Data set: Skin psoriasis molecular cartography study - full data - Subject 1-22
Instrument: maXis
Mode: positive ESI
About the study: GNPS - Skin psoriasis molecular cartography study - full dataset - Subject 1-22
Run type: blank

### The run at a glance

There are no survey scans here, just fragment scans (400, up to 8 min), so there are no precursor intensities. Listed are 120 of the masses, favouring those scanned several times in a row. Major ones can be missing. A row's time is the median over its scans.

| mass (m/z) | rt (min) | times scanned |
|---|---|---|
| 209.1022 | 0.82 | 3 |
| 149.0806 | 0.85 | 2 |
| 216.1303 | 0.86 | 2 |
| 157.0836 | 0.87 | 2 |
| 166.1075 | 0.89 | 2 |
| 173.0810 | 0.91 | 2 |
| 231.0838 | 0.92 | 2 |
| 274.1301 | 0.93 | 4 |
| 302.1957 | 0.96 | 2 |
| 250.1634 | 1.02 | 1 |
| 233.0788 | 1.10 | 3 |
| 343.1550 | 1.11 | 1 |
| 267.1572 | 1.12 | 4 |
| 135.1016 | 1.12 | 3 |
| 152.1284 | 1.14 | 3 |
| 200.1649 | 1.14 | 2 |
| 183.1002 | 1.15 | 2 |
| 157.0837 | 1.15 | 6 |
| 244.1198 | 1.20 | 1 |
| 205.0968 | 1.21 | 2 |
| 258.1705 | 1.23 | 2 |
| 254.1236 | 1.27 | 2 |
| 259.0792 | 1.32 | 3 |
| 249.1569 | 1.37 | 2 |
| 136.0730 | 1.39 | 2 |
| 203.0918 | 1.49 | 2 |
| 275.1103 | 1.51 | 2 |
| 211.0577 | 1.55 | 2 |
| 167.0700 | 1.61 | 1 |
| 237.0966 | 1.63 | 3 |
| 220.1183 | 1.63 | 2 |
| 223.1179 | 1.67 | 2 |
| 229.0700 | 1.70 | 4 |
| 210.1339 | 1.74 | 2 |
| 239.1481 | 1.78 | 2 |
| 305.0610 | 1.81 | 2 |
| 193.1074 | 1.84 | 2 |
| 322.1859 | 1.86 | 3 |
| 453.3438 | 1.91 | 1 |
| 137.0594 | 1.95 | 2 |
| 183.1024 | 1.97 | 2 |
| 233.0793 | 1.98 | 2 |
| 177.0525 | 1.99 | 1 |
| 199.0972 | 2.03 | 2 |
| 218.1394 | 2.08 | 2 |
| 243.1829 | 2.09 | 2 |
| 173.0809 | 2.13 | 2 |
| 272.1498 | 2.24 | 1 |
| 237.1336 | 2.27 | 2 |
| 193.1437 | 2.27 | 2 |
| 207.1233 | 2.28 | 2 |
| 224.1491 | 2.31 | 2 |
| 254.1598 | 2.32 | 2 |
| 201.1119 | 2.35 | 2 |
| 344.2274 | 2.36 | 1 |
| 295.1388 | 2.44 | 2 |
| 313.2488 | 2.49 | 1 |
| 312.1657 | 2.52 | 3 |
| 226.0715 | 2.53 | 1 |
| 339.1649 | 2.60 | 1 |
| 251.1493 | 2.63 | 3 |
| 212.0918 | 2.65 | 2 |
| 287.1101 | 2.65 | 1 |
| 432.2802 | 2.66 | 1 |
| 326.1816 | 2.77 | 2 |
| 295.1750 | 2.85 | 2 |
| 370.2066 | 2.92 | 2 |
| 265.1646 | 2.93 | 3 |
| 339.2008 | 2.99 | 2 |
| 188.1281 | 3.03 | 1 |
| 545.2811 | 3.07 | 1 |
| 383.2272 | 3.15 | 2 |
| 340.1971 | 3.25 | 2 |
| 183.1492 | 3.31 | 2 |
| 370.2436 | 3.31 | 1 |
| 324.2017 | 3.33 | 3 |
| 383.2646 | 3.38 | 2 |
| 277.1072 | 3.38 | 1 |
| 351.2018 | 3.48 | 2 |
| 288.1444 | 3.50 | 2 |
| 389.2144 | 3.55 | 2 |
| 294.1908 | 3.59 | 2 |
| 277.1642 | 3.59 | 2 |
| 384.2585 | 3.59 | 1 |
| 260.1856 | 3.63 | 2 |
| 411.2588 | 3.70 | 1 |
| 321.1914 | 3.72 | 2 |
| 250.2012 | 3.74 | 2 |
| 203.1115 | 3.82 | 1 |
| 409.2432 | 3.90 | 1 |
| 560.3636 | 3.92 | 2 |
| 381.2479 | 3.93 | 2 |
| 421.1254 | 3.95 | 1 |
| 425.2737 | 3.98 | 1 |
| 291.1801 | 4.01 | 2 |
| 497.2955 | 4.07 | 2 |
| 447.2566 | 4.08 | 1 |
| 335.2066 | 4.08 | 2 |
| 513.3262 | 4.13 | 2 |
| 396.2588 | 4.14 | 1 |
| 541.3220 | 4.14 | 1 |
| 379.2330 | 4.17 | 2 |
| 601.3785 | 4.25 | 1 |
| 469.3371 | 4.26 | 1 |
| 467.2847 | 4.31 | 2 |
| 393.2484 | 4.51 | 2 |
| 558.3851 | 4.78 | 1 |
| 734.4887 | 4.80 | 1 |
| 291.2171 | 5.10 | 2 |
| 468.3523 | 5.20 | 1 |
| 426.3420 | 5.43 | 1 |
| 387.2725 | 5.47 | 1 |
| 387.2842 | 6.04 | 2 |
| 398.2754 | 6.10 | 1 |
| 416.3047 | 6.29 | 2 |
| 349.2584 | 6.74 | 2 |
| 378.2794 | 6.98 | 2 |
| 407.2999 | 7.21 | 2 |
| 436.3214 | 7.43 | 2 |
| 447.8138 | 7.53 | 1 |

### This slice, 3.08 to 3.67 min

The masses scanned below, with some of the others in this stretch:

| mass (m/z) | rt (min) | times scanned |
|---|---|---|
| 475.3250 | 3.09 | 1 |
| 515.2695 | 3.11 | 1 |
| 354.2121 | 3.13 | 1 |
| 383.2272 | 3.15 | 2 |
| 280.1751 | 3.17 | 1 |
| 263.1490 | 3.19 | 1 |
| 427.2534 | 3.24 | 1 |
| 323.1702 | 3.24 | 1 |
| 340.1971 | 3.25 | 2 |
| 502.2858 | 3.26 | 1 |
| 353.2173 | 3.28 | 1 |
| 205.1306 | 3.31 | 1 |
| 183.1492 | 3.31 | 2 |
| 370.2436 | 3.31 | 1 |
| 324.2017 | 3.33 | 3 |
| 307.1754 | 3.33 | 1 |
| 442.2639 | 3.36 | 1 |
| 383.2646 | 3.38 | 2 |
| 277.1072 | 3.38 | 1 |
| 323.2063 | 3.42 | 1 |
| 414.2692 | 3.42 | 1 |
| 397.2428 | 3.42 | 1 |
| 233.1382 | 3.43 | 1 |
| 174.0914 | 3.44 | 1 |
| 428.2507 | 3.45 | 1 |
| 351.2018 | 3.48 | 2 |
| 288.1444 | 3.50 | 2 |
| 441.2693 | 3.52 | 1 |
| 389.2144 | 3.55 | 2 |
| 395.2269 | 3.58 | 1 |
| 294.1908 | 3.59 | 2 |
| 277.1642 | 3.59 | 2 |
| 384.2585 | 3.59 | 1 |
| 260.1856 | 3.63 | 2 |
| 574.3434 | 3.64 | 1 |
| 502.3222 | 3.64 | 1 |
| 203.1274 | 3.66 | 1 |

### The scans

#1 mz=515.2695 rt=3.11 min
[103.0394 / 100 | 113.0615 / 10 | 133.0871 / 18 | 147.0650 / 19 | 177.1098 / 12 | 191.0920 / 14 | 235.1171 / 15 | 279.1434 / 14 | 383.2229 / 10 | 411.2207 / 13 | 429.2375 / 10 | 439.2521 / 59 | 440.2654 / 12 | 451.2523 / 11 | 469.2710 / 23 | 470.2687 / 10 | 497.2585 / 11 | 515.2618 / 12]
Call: Likely formula C22H42O13 ([M+H]+, ion C22H43O13+). (p = 0.94). Likely class: Carboxylic acids and derivatives.
Peak formulas, by exact mass:
m/z 497.2585 C22H41O12+ loss of H2O
m/z 451.2523 C21H39O10+ loss of CH2O2 + H2O
m/z 439.2521 C20H39O10+ loss of C2H4O3
m/z 411.2207 C18H35O10+
m/z 279.1434 C12H23O7+
m/z 235.1171 C10H19O6+
m/z 191.0920 C8H15O5+
m/z 147.0650 C6H11O4+
m/z 103.0394 C4H7O3+

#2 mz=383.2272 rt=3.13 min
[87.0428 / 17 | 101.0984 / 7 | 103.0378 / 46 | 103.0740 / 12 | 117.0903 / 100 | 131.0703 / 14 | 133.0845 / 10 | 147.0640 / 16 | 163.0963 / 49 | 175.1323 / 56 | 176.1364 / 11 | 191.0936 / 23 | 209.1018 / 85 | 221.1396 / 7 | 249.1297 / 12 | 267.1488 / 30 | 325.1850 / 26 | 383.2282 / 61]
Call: Fragments with one fitting formula: 103.0378 C4H7O3+, 87.0428 C4H7O2+.

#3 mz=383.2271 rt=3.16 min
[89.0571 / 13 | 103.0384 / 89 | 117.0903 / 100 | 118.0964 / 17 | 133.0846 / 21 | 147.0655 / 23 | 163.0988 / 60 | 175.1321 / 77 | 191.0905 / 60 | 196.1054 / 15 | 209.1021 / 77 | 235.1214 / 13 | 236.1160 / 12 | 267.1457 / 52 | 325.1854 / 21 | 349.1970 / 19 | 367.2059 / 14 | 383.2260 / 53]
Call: Fragments with one fitting formula: 103.0384 C4H7O3+.

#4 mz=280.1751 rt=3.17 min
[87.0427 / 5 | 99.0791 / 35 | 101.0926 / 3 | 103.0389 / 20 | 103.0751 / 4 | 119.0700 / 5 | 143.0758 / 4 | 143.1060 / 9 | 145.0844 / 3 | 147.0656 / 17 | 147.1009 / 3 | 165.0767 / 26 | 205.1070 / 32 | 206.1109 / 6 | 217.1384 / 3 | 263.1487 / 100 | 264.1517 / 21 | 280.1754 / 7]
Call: Likely formula C12H22O6 ([M+NH4]+, ion C12H26NO6+). (p = 0.97).
Peak formulas, by exact mass:
m/z 280.1754 C12H26NO6+ precursor
m/z 263.1487 C12H23O6+ loss of NH3
m/z 205.1070 C9H17O5+ loss of C3H9NO
m/z 165.0767 C6H13O5+
m/z 147.0656 C6H11O4+
m/z 143.1060 C8H15O2+
m/z 119.0700 C5H11O3+
m/z 103.0389 C4H7O3+
m/z 99.0791 C6H11O+

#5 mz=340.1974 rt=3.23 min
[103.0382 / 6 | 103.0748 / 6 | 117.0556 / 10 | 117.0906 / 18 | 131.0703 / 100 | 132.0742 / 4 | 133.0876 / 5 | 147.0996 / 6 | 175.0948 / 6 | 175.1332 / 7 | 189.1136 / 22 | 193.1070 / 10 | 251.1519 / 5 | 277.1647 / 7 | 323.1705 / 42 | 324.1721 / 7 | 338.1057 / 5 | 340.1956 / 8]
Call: Ion formula C14H30NO8+; adduct and structure open. (p = 0.98).
Peak formulas, by exact mass:
m/z 340.1956 C14H30NO8+ precursor
m/z 323.1705 C14H27O8+ loss of NH3
m/z 277.1647 C13H25O6+ loss of CH5NO2
m/z 193.1070 C8H17O5+
m/z 189.1136 C12H15NO+•
m/z 175.1332 C9H19O3+
m/z 131.0703 C6H11O3+
m/z 117.0906 C6H13O2+
m/z 117.0556 C5H9O3+
m/z 103.0748 C5H11O2+
m/z 103.0382 C4H7O3+

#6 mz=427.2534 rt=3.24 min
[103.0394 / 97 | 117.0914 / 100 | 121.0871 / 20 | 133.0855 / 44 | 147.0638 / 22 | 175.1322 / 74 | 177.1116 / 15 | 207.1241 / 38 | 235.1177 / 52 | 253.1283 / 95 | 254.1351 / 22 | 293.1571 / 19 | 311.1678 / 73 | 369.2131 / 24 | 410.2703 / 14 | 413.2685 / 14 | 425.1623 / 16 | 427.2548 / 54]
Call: Likely formula C19H38O10 ([M+H]+, ion C19H39O10+). (p = 0.96).
Peak formulas, by exact mass:
m/z 427.2548 C19H39O10+ precursor
m/z 369.2131 C16H33O9+ loss of C3H6O
m/z 311.1678 C13H27O8+
m/z 293.1571 C13H25O7+
m/z 253.1283 C10H21O7+
m/z 235.1177 C10H19O6+
m/z 207.1241 C9H19O5+
m/z 177.1116 C8H17O4+
m/z 175.1322 C9H19O3+
m/z 147.0638 C6H11O4+
m/z 133.0855 C6H13O3+
m/z 121.0871 C5H13O3+
m/z 117.0914 C6H13O2+
m/z 103.0394 C4H7O3+

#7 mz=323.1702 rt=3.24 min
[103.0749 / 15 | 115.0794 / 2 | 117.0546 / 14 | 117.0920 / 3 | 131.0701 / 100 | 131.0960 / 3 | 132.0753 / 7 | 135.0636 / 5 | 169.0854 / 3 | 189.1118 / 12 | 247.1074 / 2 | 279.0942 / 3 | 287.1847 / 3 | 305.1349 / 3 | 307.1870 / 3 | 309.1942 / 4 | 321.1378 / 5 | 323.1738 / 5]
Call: Ion formula C14H27O8+; adduct and structure open. Another ion of the same compound would help confirm this. (p = 0.94).
Peak formulas, by exact mass:
m/z 189.1118 C9H17O4+
m/z 131.0701 C6H11O3+
m/z 117.0546 C5H9O3+
m/z 103.0749 C5H11O2+

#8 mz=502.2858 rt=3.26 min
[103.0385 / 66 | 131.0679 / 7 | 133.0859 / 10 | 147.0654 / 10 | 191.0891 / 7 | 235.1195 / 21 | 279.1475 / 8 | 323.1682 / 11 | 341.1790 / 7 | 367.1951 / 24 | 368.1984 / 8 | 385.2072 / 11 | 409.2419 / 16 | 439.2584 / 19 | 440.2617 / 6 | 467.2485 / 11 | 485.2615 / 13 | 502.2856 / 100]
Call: Precursor loses NH3 to 485.2615, H2O + NH3 to 467.2485. Fragments with one fitting formula: 103.0385 C4H7O3+.

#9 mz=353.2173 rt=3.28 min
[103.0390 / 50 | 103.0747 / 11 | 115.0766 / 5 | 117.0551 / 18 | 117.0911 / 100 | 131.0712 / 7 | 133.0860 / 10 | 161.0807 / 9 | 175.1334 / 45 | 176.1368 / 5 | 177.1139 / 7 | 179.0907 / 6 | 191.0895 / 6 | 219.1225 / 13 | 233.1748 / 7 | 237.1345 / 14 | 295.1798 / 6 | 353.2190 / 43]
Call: Likely formula C16H32O8 ([M+H]+, ion C16H33O8+). (p = 0.93).
Peak formulas, by exact mass:
m/z 353.2190 C16H33O8+ precursor
m/z 237.1345 C10H21O6+
m/z 233.1748 C12H25O4+
m/z 219.1225 C10H19O5+
m/z 179.0907 C7H15O5+
m/z 175.1334 C9H19O3+
m/z 161.0807 C7H13O4+
m/z 133.0860 C6H13O3+
m/z 131.0712 C6H11O3+
m/z 117.0911 C6H13O2+
m/z 117.0551 C5H9O3+
m/z 103.0747 C5H11O2+
m/z 103.0390 C4H7O3+

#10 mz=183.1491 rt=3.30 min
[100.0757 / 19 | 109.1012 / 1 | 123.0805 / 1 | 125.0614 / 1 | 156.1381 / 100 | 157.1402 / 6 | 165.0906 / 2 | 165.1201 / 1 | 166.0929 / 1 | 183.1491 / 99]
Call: Likely formula C10H18N2O ([M+H]+, ion C10H19N2O+). (p = 0.98).
Peak formulas, by exact mass:
m/z 183.1491 C10H19N2O+ precursor
m/z 156.1381 C9H18NO+ loss of HCN
m/z 100.0757 C5H10NO+ loss of C5H9N

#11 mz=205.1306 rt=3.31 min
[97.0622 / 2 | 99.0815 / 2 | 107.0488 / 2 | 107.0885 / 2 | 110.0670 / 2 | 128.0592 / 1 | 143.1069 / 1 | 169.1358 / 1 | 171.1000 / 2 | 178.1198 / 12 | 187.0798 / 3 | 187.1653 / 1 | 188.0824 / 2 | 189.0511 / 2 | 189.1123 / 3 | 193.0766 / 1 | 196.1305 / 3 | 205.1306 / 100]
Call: Appears at about the same time as scan 10, and together they fit one molecule, C10H18N2O, as [M+H]+ there and [M+Na]+ here. So this ion is probably C10H18N2NaO+.
Peak formulas, by exact mass:
m/z 205.1306 C10H18N2NaO+ precursor
m/z 178.1198 C9H17NNaO+ loss of HCN
m/z 107.0488 C7H7O+
m/z 99.0815 C6H11O+
m/z 97.0622 C4H10NaO+

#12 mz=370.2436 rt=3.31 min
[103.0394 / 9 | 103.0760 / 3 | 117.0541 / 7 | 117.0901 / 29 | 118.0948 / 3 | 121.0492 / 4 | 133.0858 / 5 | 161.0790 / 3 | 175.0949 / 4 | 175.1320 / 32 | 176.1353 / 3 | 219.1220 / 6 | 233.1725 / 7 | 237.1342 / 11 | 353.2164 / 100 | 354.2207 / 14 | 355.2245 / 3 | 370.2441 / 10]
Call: Comes out with scan 9, and the two masses fit one molecule, C16H32O8, as [M+H]+ there and [M+NH4]+ here. That would make the ion C16H36NO8+.
Peak formulas, by exact mass:
m/z 370.2441 C16H36NO8+ precursor
m/z 353.2164 C16H33O8+ loss of NH3
m/z 237.1342 C10H21O6+
m/z 175.1320 C9H19O3+
m/z 133.0858 C6H13O3+
m/z 117.0901 C6H13O2+
m/z 117.0541 C5H9O3+
m/z 103.0394 C4H7O3+

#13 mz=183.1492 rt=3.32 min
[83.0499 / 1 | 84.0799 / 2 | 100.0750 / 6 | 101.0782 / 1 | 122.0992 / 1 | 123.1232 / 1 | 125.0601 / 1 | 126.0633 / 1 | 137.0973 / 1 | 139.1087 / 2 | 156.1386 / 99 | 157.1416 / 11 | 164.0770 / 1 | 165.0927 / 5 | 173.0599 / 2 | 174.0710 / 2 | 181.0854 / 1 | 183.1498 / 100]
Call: Tentative composition C10H19N2O+. This spectrum alone may not be enough to confirm it. (p = 0.56).
Peak formulas, by exact mass:
m/z 183.1498 C10H19N2O+ precursor
m/z 156.1386 C9H18NO+ loss of HCN
m/z 100.0750 C5H10NO+ loss of C5H9N

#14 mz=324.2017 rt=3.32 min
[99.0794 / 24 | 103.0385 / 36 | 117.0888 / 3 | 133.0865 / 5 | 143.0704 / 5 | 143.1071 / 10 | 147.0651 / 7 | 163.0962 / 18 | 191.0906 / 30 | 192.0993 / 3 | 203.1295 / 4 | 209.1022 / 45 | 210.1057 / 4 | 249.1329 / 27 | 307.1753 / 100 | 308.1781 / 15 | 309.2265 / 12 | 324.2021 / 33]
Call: Likely formula C14H26O7 ([M+NH4]+, ion C14H30NO7+). (p = 0.98).
Candidates for C14H26O7 [M+NH4]+, with the chance of each:
C=CCOCC(C)OCCOCCOCCOCC(=O)O (in silico) (14%)
none of these (86%)
Peak formulas, by exact mass:
m/z 324.2021 C14H30NO7+ precursor
m/z 307.1753 C14H27O7+ loss of NH3
m/z 249.1329 C11H21O6+ loss of C3H9NO
m/z 209.1022 C8H17O6+
m/z 191.0906 C8H15O5+
m/z 163.0962 C7H15O4+
m/z 147.0651 C6H11O4+
m/z 143.1071 C8H15O2+
m/z 143.0704 C7H11O3+
m/z 133.0865 C6H13O3+
m/z 103.0385 C4H7O3+
m/z 99.0794 C6H11O+

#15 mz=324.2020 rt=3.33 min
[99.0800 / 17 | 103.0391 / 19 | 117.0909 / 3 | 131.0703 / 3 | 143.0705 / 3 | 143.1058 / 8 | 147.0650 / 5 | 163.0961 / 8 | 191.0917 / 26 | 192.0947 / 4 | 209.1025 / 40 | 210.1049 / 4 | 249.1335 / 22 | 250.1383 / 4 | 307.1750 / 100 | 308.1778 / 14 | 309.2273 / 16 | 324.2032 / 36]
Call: Likely formula C14H26O7 ([M+NH4]+, ion C14H30NO7+). (p = 0.98).
Candidates for C14H26O7 [M+NH4]+, with the chance of each:
C=CCOCC(C)OCCOCCOCCOCC(=O)O (in silico) (14%)
none of these (86%)
Peak formulas, by exact mass:
m/z 324.2032 C14H30NO7+ precursor
m/z 307.1750 C14H27O7+ loss of NH3
m/z 249.1335 C11H21O6+ loss of C3H9NO
m/z 209.1025 C8H17O6+
m/z 191.0917 C8H15O5+
m/z 163.0961 C7H15O4+
m/z 147.0650 C6H11O4+
m/z 143.1058 C8H15O2+
m/z 103.0391 C4H7O3+
m/z 99.0800 C6H11O+

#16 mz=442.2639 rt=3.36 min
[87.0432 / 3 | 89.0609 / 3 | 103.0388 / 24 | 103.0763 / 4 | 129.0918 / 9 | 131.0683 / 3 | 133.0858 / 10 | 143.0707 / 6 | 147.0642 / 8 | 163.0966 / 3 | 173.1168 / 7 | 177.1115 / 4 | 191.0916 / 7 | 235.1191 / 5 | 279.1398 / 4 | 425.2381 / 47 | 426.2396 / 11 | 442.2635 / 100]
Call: Ranked ion formulas (unconfirmed): C19H40NO10+ 0.80. If right, neutral C19H36O10, [M+NH4]+. Assuming C19H40NO10+: fragments: 425.2381 C19H37O10+, 235.1191 C10H19O6+, 191.0916 C8H15O5+, 177.1115 C8H17O4+, 173.1168 C9H17O3+, 163.0966 C7H15O4+, 147.0642 C6H11O4+, 143.0707 C7H11O3+, 133.0858 C6H13O3+, 129.0918 C7H13O2+, 103.0763 C5H11O2+, 103.0388 C4H7O3+, 87.0432 C4H7O2+. Precursor loses NH3 to 425.2381.

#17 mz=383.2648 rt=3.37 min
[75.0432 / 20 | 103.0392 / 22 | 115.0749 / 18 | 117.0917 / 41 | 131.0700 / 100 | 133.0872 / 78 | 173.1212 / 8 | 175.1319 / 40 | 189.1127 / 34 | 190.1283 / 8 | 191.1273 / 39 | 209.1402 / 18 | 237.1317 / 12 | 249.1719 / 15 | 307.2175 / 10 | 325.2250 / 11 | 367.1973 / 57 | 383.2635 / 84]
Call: Fragments with one fitting formula: 117.0917 C6H13O2+, 103.0392 C4H7O3+, 75.0432 C3H7O2+.

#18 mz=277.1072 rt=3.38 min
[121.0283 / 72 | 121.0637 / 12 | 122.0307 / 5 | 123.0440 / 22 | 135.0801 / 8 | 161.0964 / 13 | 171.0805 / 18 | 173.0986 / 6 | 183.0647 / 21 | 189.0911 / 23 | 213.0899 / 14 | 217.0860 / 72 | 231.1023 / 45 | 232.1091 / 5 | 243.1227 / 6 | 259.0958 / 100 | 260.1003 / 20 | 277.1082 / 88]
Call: Likely formula C15H16O5 ([M+H]+, ion C15H17O5+). (p = 0.88).
Peak formulas, by exact mass:
m/z 277.1082 C15H17O5+ precursor
m/z 259.0958 C15H15O4+ loss of H2O
m/z 231.1023 C14H15O3+ loss of CH2O2
m/z 217.0860 C13H13O3+ loss of C2H4O2
m/z 213.0899 C14H13O2+ loss of CH2O2 + H2O
m/z 189.0911 C12H13O2+ loss of C3H4O3
m/z 183.0647 C9H11O4+ loss of C6H6O
m/z 171.0805 C12H11O+
m/z 161.0964 C11H13O+
m/z 135.0801 C9H11O+
m/z 123.0440 C7H7O2+
m/z 121.0637 C8H9O+
m/z 121.0283 C7H5O2+

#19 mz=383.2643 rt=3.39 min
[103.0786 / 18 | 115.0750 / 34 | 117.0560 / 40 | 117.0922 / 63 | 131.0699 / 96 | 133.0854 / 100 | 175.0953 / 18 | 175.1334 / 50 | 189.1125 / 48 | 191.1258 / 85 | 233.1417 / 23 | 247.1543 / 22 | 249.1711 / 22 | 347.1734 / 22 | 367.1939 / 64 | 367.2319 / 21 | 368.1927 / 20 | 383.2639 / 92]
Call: Tentative composition C18H39O8+. This spectrum alone may not be enough to confirm it.

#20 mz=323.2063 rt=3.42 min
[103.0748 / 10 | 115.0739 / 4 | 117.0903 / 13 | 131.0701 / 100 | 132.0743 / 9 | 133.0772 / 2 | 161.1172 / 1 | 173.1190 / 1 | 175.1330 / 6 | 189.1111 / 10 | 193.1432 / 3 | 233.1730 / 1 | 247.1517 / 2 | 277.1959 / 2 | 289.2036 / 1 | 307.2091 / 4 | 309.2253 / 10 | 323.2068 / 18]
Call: Likely formula C15H30O7 ([M+H]+, ion C15H31O7+). (p = 0.97).
Candidates for C15H30O7 [M+H]+, with the chance of each:
CC(O)COC(C)COC(C)COC(C)COC(C)C(=O)O (in silico) (15%)
CC(O)COC(C)COC(C)COC(C)COCCC(=O)O (3%)
none of these (82%)
Peak formulas, by exact mass:
m/z 323.2068 C15H31O7+ precursor
m/z 189.1111 C9H17O4+
m/z 175.1330 C9H19O3+
m/z 131.0701 C6H11O3+
m/z 117.0903 C6H13O2+
m/z 103.0748 C5H11O2+

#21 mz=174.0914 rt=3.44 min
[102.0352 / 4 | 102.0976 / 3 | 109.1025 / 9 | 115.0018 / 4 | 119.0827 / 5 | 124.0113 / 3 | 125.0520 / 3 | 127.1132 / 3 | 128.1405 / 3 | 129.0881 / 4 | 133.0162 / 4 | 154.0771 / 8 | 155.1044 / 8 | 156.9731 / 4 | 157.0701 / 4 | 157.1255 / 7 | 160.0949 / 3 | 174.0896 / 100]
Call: Not annotated.

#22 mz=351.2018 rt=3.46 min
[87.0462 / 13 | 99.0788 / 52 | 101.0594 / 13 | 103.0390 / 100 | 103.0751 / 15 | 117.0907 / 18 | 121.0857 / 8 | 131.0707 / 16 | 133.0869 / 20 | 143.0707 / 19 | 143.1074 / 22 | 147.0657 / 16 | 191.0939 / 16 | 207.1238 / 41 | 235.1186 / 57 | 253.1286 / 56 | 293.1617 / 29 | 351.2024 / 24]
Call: Ranked ion formulas (unconfirmed): C16H31O8+ 0.76; C17H27N4O4+ 0.24. If right, neutral C16H30O8, [M+H]+. Assuming C16H31O8+: fragments: 253.1286 C10H21O7+, 235.1186 C10H19O6+, 207.1238 C9H19O5+, 147.0657 C6H11O4+, 143.1074 C8H15O2+, 143.0707 C7H11O3+, 133.0869 C6H13O3+, 131.0707 C6H11O3+, 121.0857 C5H13O3+, 117.0907 C6H13O2+, 103.0751 C5H11O2+, 103.0390 C4H7O3+, 101.0594 C5H9O2+.

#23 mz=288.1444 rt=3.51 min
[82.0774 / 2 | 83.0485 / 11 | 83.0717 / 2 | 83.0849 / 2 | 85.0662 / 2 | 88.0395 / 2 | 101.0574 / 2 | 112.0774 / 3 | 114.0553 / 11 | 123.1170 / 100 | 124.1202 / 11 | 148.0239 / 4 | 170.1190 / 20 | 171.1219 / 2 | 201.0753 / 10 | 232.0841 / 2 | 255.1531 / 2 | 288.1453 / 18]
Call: Tentative composition C13H22NO6+. (p = 0.53).
Peak formulas, by exact mass:
m/z 288.1453 C13H22NO6+ precursor
m/z 201.0753 C9H13O5+ loss of C4H9NO
m/z 148.0239 C4H6NO5+
m/z 123.1170 C9H15+
m/z 114.0553 C5H8NO2+
m/z 83.0485 C5H7O+

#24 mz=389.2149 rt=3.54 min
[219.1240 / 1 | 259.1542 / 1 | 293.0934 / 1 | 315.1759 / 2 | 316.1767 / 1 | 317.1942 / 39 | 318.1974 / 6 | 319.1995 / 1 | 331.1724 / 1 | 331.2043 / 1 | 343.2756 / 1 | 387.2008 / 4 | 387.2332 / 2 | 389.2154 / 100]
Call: Tentative composition C17H34NaO8+. (p = 0.80).
Candidates for C17H34O8 [M+Na]+, with the chance of each:
CCCCOCCOCCOCCOCCOCCOCCC(=O)O (37%)
none of these (63%)
Peak formulas, by exact mass:
m/z 389.2154 C17H34NaO8+ precursor
m/z 315.1759 C14H28NaO6+ loss of C3H6O2

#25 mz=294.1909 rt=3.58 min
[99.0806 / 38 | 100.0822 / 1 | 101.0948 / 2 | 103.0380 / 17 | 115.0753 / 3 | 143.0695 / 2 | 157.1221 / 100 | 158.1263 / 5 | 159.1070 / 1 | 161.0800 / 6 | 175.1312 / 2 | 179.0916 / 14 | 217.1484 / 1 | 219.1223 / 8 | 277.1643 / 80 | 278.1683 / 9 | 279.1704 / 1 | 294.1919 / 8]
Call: Ion formula C13H28NO6+; adduct and structure open. (p = 0.99).
Peak formulas, by exact mass:
m/z 294.1919 C13H28NO6+ precursor
m/z 277.1643 C13H25O6+ loss of NH3
m/z 219.1223 C10H19O5+ loss of C3H9NO
m/z 179.0916 C7H15O5+
m/z 161.0800 C7H13O4+
m/z 157.1221 C9H17O2+
m/z 103.0380 C4H7O3+
m/z 99.0806 C6H11O+

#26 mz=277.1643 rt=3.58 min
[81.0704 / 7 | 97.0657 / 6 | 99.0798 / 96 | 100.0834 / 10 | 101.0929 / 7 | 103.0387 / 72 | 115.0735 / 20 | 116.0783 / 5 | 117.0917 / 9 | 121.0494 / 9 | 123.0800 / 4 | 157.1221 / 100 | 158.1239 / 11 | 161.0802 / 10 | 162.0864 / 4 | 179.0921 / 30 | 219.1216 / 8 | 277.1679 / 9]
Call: Likely formula C13H24O6 ([M+H]+, ion C13H25O6+). (p = 0.92).
Peak formulas, by exact mass:
m/z 219.1216 C10H19O5+ loss of C3H6O
m/z 179.0921 C7H15O5+ loss of C6H10O
m/z 161.0802 C7H13O4+
m/z 157.1221 C9H17O2+
m/z 123.0800 C8H11O+
m/z 121.0494 C4H9O4+
m/z 117.0917 C6H13O2+
m/z 103.0387 C4H7O3+
m/z 99.0798 C6H11O+
m/z 97.0657 C6H9O+
m/z 81.0704 C6H9+

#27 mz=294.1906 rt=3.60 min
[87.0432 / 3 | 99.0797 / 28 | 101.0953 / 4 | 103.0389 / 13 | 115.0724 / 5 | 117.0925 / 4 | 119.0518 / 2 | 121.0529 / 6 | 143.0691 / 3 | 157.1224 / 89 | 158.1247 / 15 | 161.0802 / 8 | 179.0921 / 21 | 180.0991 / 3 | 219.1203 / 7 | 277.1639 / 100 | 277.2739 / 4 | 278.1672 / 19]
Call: Comes out with scan 26, and together they fit one molecule, C13H24O6, as [M+H]+ there and [M+NH4]+ here. So this ion is probably C13H28NO6+.
Peak formulas, by exact mass:
m/z 277.1639 C13H25O6+ loss of NH3
m/z 179.0921 C7H15O5+
m/z 161.0802 C7H13O4+
m/z 157.1224 C9H17O2+
m/z 103.0389 C4H7O3+
m/z 101.0953 C6H13O+
m/z 99.0797 C6H11O+

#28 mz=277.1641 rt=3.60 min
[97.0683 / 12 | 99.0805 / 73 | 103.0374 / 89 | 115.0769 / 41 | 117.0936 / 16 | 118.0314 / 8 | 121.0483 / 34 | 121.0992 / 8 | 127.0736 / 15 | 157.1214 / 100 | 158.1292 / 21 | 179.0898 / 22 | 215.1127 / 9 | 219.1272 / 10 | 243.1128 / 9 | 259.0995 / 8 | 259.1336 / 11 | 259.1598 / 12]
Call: Tentative composition C13H25O6+. (p = 0.59).
Candidates for C13H24O6 [M+H]+, with the chance of each:
3-(3-carboxyoxypropoxy)propyl 2,2-dimethylbutanoate, CCC(C)(C)C(=O)OCCCOCCCOC(=O)O (17%)
none of these (83%)
Peak formulas, by exact mass:
m/z 179.0898 C7H15O5+ loss of C6H10O
m/z 157.1214 C9H17O2+
m/z 121.0483 C4H9O4+
m/z 99.0805 C6H11O+

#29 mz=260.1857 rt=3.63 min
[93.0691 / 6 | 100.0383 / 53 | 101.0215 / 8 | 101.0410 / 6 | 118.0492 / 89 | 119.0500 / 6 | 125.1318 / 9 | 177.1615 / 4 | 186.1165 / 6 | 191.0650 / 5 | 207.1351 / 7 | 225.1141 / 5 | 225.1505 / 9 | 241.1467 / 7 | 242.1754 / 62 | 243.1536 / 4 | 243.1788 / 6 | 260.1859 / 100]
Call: Ion formula C13H26NO4+; adduct and structure open. (p = 0.97).
Peak formulas, by exact mass:
m/z 260.1859 C13H26NO4+ precursor
m/z 242.1754 C13H24NO3+ loss of H2O
m/z 125.1318 C9H17+
m/z 118.0492 C4H8NO3+
m/z 100.0383 C4H6NO2+
m/z 93.0691 C7H9+

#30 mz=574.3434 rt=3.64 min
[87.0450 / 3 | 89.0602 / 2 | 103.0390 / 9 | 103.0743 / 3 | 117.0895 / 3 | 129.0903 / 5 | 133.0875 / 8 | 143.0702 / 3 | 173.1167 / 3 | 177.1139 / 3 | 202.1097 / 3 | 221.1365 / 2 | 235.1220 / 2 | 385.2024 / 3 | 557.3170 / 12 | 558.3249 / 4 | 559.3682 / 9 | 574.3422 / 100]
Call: Precursor loses NH3 to 557.3170. Fragments with one fitting formula: 103.0390 C4H7O3+, 89.0602 C4H9O2+, 87.0450 C4H7O2+.

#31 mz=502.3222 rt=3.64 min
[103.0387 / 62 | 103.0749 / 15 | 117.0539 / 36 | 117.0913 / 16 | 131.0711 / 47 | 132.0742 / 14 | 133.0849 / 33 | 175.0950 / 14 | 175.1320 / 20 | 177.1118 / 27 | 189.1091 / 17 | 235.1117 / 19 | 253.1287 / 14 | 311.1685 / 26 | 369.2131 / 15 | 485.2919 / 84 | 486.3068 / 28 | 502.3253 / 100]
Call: Tentative composition C22H48NO11+. This scan alone may not settle the call. (p = 0.72).
Candidates for C22H44O11 [M+NH4]+, with the chance of each:
CC(C)(C)OC(=O)COCCOCCOCCOCCOCCOCCOCCOCCO (24%)
none of these (76%)
Peak formulas, by exact mass:
m/z 502.3253 C22H48NO11+ precursor
m/z 485.2919 C22H45O11+ loss of NH3
m/z 369.2131 C16H33O9+
m/z 311.1685 C13H27O8+
m/z 253.1287 C10H21O7+
m/z 235.1117 C17H15O+
m/z 177.1118 C8H17O4+
m/z 175.1320 C9H19O3+
m/z 175.0950 C8H15O4+
m/z 133.0849 C6H13O3+
m/z 131.0711 C6H11O3+
m/z 117.0913 C6H13O2+
m/z 117.0539 C5H9O3+
m/z 103.0749 C5H11O2+
m/z 103.0387 C4H7O3+

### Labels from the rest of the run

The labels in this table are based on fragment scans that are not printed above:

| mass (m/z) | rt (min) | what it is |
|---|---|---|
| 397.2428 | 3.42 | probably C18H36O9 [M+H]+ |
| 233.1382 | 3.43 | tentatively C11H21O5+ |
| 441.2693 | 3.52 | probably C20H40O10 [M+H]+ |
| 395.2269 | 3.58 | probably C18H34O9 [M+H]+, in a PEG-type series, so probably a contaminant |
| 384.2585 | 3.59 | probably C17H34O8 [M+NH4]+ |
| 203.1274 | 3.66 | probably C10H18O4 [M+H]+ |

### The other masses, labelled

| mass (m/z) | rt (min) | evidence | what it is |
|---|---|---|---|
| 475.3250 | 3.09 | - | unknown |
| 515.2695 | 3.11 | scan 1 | probably C22H42O13 [M+H]+ |
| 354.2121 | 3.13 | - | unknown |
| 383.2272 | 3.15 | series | probably an ethoxylated polymer, one of a series with steps of C2H4O |
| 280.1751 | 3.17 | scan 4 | probably C12H22O6 [M+NH4]+ |
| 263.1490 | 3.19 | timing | probably [M+H]+ of the molecule that gives 280.1751 (C12H22O6) |
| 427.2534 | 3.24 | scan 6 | probably C19H38O10 [M+H]+, in a PEG-type series, so probably a contaminant |
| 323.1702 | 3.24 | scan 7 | probably C14H27O8+ |
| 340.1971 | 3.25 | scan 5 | C14H30NO8+ |
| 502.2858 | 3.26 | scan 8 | unknown |
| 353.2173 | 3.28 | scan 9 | probably C16H32O8 [M+H]+ |
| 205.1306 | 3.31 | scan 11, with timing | probably [M+Na]+ of the molecule that gives 183.1492 (C10H18N2O) |
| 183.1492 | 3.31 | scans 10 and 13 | probably C10H18N2O [M+H]+ |
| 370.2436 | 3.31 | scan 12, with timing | probably [M+NH4]+ of the molecule that gives 353.2173 (C16H32O8) |
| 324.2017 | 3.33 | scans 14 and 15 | probably C14H26O7 [M+NH4]+ |
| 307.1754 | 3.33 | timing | probably [M+H]+ of the molecule that gives 324.2017 (C14H26O7) |
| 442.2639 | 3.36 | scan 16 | unknown |
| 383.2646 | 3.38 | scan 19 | tentatively C18H39O8+ |
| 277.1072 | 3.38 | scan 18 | probably C15H16O5 [M+H]+ |
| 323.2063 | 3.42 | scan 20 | probably C15H30O7 [M+H]+ |
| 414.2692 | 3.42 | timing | probably [M+NH4]+ of the molecule that gives 397.2428 (C18H36O9) |
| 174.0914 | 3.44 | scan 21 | unknown |
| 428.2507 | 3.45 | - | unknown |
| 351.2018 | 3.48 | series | probably an ethoxylated polymer, one of a series with steps of C2H4O |
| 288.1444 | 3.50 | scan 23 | tentatively C13H22NO6+ |
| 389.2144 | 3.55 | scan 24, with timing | probably [M+Na]+ of the molecule that gives 384.2585 (C17H34O8) |
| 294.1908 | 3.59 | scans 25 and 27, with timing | probably [M+NH4]+ of the molecule that gives 277.1642 (C13H24O6) |
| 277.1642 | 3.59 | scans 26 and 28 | probably C13H24O6 [M+H]+ |
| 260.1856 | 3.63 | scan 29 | C13H26NO4+ |
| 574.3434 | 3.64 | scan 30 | unknown |
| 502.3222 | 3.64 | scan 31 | tentatively C22H48NO11+ |

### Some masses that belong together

- At 3.17 min, 2 masses probably come from one molecule, C12H22O6: 280.1751 [M+NH4]+ and 263.1490 [M+H]+.
- At 3.28 min, 2 masses probably come from one molecule, C16H32O8: 353.2173 [M+H]+ and 370.2436 [M+NH4]+.
- At 3.31 min, 2 masses probably come from one molecule, C10H18N2O: 183.1492 [M+H]+ and 205.1306 [M+Na]+.
- At 3.33 min, 2 masses probably come from one molecule, C14H26O7: 324.2017 [M+NH4]+ and 307.1754 [M+H]+.
- At 3.42 min, 2 masses probably come from one molecule, C18H36O9: 397.2428 [M+H]+ and 414.2692 [M+NH4]+.
- At 3.59 min, 2 masses probably come from one molecule, C13H24O6: 277.1642 [M+H]+ and 294.1908 [M+NH4]+.
- At 3.59 min, 2 masses probably come from one molecule, C17H34O8: 384.2585 [M+NH4]+ and 389.2144 [M+Na]+.